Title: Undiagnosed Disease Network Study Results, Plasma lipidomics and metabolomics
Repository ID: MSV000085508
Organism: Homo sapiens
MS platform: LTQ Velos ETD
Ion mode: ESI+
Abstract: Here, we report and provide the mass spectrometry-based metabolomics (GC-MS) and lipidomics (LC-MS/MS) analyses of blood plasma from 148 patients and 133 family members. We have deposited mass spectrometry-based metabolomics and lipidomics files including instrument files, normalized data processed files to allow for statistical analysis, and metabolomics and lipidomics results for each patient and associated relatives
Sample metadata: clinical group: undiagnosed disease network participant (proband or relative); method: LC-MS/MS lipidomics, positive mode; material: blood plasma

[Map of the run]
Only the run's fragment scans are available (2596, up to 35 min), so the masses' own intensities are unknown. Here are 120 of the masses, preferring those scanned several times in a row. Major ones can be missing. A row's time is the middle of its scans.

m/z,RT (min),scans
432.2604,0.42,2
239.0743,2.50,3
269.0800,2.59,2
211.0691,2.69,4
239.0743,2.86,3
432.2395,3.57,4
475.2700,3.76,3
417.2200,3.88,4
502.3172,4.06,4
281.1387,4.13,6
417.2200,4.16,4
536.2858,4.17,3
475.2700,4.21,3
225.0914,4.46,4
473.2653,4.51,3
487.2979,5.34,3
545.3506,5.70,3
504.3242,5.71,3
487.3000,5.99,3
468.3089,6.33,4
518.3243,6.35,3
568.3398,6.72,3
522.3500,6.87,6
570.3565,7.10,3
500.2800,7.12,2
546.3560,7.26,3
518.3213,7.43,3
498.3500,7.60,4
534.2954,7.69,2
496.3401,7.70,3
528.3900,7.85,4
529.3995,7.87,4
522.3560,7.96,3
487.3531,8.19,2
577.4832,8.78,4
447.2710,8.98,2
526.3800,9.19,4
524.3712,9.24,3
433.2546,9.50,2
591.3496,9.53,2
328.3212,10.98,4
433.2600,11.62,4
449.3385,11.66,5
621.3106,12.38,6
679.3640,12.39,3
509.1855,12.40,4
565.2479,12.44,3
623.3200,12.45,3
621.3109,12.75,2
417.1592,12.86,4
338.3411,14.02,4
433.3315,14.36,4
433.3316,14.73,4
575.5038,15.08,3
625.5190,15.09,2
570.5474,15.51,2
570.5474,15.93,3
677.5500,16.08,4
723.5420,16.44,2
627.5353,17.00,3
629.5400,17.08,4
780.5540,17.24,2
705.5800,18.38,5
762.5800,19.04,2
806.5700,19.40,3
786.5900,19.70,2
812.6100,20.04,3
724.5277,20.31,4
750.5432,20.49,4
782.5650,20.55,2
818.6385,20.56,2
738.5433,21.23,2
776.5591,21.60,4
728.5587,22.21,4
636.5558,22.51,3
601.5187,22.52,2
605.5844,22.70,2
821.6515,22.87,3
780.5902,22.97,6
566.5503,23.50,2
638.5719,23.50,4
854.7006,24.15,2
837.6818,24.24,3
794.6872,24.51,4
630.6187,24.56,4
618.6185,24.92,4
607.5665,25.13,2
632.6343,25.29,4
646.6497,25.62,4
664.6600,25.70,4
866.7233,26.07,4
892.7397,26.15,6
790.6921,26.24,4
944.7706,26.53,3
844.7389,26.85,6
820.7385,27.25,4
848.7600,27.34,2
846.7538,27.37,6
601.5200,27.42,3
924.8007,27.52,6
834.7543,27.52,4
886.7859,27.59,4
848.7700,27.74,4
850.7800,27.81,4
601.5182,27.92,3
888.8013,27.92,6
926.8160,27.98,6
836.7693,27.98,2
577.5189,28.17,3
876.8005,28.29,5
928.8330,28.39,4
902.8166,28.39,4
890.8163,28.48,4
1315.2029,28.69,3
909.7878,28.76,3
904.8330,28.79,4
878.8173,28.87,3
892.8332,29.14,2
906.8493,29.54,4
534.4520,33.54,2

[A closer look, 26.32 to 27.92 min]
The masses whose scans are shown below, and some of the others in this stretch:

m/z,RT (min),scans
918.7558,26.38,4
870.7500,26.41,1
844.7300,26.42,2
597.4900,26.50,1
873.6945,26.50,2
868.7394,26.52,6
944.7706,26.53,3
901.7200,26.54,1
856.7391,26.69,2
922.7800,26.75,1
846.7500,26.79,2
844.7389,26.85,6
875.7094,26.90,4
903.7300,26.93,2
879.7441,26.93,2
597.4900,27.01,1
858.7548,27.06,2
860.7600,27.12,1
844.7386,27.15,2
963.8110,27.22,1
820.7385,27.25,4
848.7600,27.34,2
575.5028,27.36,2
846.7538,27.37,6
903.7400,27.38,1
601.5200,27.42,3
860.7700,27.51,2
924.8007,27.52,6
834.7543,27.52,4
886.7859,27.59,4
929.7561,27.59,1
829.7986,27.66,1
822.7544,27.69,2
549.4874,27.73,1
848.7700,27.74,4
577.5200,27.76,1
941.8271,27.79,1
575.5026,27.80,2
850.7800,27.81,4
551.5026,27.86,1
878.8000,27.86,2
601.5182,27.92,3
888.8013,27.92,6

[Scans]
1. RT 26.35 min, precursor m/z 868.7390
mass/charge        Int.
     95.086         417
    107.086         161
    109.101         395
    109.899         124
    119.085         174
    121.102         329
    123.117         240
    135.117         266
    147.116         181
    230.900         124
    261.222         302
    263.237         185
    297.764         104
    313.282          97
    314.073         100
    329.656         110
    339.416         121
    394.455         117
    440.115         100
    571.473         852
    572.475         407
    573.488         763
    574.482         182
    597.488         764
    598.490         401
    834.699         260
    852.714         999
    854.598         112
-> Composition C55H98NO6+; not identified further. Class: Glycerolipids.
Peak assignments:
- 834.699 C54H92NO5+
- 597.488 C39H65O4+
- 574.482 C36H64NO4+
- 573.488 C37H65O4+
- 571.473 C37H63O4+
- 263.237 C18H31O+
- 261.222 C18H29O+
- 147.116 C11H15+
- 135.117 C10H15+
- 123.117 C9H15+
- 121.102 C9H13+
- 119.085 C9H11+
- 109.101 C8H13+
- 107.086 C8H11+
- 95.086 C7H11+

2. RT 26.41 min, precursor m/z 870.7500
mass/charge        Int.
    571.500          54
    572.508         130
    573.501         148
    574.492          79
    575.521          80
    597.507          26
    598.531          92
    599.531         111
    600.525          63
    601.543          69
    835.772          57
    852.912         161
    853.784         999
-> Ion formula probably C55H98NO6+. What was isolated is the M+2 isotope of that ion.

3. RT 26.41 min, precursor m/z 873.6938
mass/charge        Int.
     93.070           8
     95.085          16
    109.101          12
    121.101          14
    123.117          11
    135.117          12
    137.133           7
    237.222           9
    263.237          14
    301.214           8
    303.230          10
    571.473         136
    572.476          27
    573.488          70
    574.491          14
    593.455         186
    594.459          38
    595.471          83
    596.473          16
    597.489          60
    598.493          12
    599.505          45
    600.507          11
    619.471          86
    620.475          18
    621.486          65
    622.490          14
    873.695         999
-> Ion formula probably C55H94NaO6+.
Peak assignments:
- 873.695 C55H94NaO6+ (precursor)
- 599.505 C39H67O4+
- 571.473 C37H63O4+
- 303.230 C18H32NaO2+
- 301.214 C18H30NaO2+
- 263.237 C18H31O+
- 237.222 C16H29O+
- 135.117 C10H15+
- 123.117 C9H15+
- 121.101 C9H13+
- 109.101 C8H13+
- 95.085 C7H11+
- 93.070 C7H9+

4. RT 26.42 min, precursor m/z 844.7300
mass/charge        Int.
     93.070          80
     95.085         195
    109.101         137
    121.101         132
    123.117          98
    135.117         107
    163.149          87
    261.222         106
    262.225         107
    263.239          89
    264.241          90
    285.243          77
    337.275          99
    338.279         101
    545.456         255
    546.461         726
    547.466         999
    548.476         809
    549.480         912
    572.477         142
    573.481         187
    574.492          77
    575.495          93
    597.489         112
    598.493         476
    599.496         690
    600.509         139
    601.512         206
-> Ion formula probably C53H96NO6+. What was isolated is the M+2 isotope of that ion.

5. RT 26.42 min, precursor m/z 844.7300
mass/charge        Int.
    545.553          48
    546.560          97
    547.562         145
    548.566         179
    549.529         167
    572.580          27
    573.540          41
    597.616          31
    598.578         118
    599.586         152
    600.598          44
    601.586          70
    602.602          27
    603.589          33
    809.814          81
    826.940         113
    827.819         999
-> Composition C53H96NO6+; not identified further. What was isolated is the M+2 isotope of that ion.

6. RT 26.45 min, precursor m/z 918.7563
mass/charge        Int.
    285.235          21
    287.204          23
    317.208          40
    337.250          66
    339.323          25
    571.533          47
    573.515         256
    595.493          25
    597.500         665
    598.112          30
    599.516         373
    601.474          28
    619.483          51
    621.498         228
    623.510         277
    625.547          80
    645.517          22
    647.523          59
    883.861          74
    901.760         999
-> Ion formula probably C59H100NO6+. Class: Glycerolipids.
Peak assignments:
- 647.523 C40H71O6+
- 623.510 C37H69NO6+•
- 621.498 C37H67NO6+•
- 599.516 C43H67O+
- 597.500 C43H65O+
- 573.515 C37H67NO3+•

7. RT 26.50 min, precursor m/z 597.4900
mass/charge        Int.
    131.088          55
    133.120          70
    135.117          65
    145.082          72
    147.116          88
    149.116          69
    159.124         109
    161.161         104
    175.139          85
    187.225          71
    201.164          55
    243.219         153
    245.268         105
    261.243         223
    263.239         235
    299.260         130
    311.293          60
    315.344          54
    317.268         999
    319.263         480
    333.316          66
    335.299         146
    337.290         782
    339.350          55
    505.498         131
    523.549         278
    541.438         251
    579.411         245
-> Ion formula probably C39H65O4+. A better scan would help confirm this.
Peak assignments:
- 337.290 C25H37+
- 333.316 C23H41O+
- 319.263 C21H35O2+
- 317.268 C18H37O4+
- 261.243 C15H33O3+
- 201.164 C15H21+
- 149.116 C7H17O3+
- 147.116 C11H15+
- 135.117 C10H15+

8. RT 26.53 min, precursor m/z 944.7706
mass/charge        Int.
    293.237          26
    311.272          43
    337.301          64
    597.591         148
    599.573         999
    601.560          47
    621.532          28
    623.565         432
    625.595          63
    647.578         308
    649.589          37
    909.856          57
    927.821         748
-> Ion formula probably C61H102NO6+.

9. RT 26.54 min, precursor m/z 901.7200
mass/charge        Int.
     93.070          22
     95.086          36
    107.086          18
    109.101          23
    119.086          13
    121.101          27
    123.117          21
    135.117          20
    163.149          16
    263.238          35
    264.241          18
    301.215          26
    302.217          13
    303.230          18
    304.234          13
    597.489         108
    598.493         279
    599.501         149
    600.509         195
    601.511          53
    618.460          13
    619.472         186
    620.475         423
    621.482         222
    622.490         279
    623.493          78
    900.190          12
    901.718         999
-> Ion formula probably C57H98NaO6+.
Peak assignments:
- 901.718 C57H98NaO6+ (precursor)
- 620.475 C39H65NaO4+•
- 599.501 C37H68NaO4+
- 597.489 C39H65O4+
- 303.230 C18H32NaO2+
- 263.238 C18H31O+
- 135.117 C10H15+
- 123.117 C9H15+
- 121.101 C9H13+
- 109.101 C8H13+
- 107.086 C8H11+
- 95.086 C7H11+
- 93.070 C7H9+

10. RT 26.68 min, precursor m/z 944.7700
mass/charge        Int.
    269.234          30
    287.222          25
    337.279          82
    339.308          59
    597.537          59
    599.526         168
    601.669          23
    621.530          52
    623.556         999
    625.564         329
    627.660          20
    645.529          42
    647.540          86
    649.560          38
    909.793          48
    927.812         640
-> Ion formula probably C61H102NO6+.
Peak assignments:
- 647.540 C44H71O3+
- 623.556 C46H71+
- 599.526 C36H71O6+
- 597.537 C44H69+

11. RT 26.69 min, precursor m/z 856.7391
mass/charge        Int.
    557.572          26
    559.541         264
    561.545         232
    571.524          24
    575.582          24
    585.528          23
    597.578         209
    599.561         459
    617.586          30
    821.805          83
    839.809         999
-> Ion formula probably C54H98NO6+.

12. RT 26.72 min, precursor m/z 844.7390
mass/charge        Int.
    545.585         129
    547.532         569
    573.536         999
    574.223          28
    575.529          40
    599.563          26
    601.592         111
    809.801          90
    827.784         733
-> Composition C53H98NO6+; not identified further. A better scan would help confirm this.
Peak assignments:
- 601.592 C41H77O2+

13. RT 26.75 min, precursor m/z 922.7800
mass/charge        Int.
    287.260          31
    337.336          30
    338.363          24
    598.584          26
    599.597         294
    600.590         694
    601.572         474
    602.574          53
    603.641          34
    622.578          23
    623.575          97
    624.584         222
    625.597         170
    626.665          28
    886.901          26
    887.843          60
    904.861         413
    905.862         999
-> Ion formula probably C59H102NO6+. What was isolated is the M+2 isotope of that ion.

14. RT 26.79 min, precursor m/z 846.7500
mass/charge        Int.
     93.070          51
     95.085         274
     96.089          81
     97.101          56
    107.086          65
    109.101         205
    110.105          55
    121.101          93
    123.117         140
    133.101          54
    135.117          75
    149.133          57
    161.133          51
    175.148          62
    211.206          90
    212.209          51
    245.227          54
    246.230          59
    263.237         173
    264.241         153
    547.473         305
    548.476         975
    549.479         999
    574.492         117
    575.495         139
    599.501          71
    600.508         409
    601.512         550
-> Ion formula probably C53H98NO6+. What was isolated is the M+2 isotope of that ion.

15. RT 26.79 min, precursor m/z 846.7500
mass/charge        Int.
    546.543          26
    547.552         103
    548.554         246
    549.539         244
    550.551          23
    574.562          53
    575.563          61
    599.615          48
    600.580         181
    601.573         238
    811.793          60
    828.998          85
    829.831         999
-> Ion formula probably C53H100NO6+. A better scan would help confirm this. Some main peaks are unassigned, so the spectrum may be mixed.

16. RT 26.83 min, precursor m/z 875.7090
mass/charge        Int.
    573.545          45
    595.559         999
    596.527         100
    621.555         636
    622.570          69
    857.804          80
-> Composition C55H96NaO6+; not identified further. A better scan would help confirm this.

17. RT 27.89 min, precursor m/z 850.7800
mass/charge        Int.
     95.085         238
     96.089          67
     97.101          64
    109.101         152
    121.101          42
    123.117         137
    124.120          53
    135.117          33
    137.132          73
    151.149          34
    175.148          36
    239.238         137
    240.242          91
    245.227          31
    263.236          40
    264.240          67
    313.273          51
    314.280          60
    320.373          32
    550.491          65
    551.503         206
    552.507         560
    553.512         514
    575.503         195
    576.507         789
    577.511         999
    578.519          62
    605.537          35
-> Ion formula probably C53H102NO6+. What was isolated is the M+2 isotope of that ion.

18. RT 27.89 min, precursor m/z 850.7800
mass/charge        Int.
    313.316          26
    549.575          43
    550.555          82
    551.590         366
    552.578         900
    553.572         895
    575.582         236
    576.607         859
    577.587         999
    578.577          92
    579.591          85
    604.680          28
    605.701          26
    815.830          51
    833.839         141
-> Ion formula probably C53H102NO6+. What was isolated is the M+2 isotope of that ion.

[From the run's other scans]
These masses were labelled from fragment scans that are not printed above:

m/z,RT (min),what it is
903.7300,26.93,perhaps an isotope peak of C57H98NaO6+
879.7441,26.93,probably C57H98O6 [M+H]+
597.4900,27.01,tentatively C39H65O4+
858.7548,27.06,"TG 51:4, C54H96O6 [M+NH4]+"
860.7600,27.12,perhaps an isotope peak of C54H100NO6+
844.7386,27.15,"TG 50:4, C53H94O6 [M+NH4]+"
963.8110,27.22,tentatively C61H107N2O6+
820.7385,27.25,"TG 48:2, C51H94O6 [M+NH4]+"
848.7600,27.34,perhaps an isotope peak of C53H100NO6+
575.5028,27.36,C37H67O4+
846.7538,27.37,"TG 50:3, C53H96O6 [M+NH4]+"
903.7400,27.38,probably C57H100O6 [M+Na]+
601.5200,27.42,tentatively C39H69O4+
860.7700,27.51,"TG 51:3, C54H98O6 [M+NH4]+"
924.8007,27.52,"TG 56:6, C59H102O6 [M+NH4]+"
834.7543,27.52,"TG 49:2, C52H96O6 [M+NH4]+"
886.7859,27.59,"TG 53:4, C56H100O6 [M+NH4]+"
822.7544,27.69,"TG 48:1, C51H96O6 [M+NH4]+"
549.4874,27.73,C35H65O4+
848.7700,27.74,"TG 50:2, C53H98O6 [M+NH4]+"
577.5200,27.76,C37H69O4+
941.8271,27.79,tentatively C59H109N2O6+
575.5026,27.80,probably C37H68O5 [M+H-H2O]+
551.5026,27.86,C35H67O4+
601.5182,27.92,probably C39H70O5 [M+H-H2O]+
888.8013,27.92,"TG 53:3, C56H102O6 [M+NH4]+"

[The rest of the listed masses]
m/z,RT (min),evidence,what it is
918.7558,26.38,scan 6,tentatively C59H100NO6+
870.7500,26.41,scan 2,perhaps an isotope peak of C55H98NO6+
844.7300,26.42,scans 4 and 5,perhaps an isotope peak of C53H96NO6+
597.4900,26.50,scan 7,tentatively C39H65O4+
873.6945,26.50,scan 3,tentatively C55H94NaO6+
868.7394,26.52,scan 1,C55H98NO6+
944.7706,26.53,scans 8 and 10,tentatively C61H102NO6+
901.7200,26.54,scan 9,tentatively C57H98NaO6+
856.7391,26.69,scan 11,tentatively C54H98NO6+
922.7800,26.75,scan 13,perhaps an isotope peak of C59H102NO6+
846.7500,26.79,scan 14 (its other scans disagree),perhaps an isotope peak of C53H98NO6+
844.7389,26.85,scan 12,probably C53H98NO6+
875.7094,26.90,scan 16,probably C55H96NaO6+
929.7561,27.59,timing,probably [M+Na]+ of the molecule that gives 924.8007 (TG 56:6)
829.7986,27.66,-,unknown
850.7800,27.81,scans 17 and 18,perhaps an isotope peak of C53H102NO6+
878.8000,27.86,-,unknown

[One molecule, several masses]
- At 27.52 min, 2 masses probably come from one molecule, TG 56:6 (C59H102O6): 924.8007 [M+NH4]+ and 929.7561 [M+Na]+.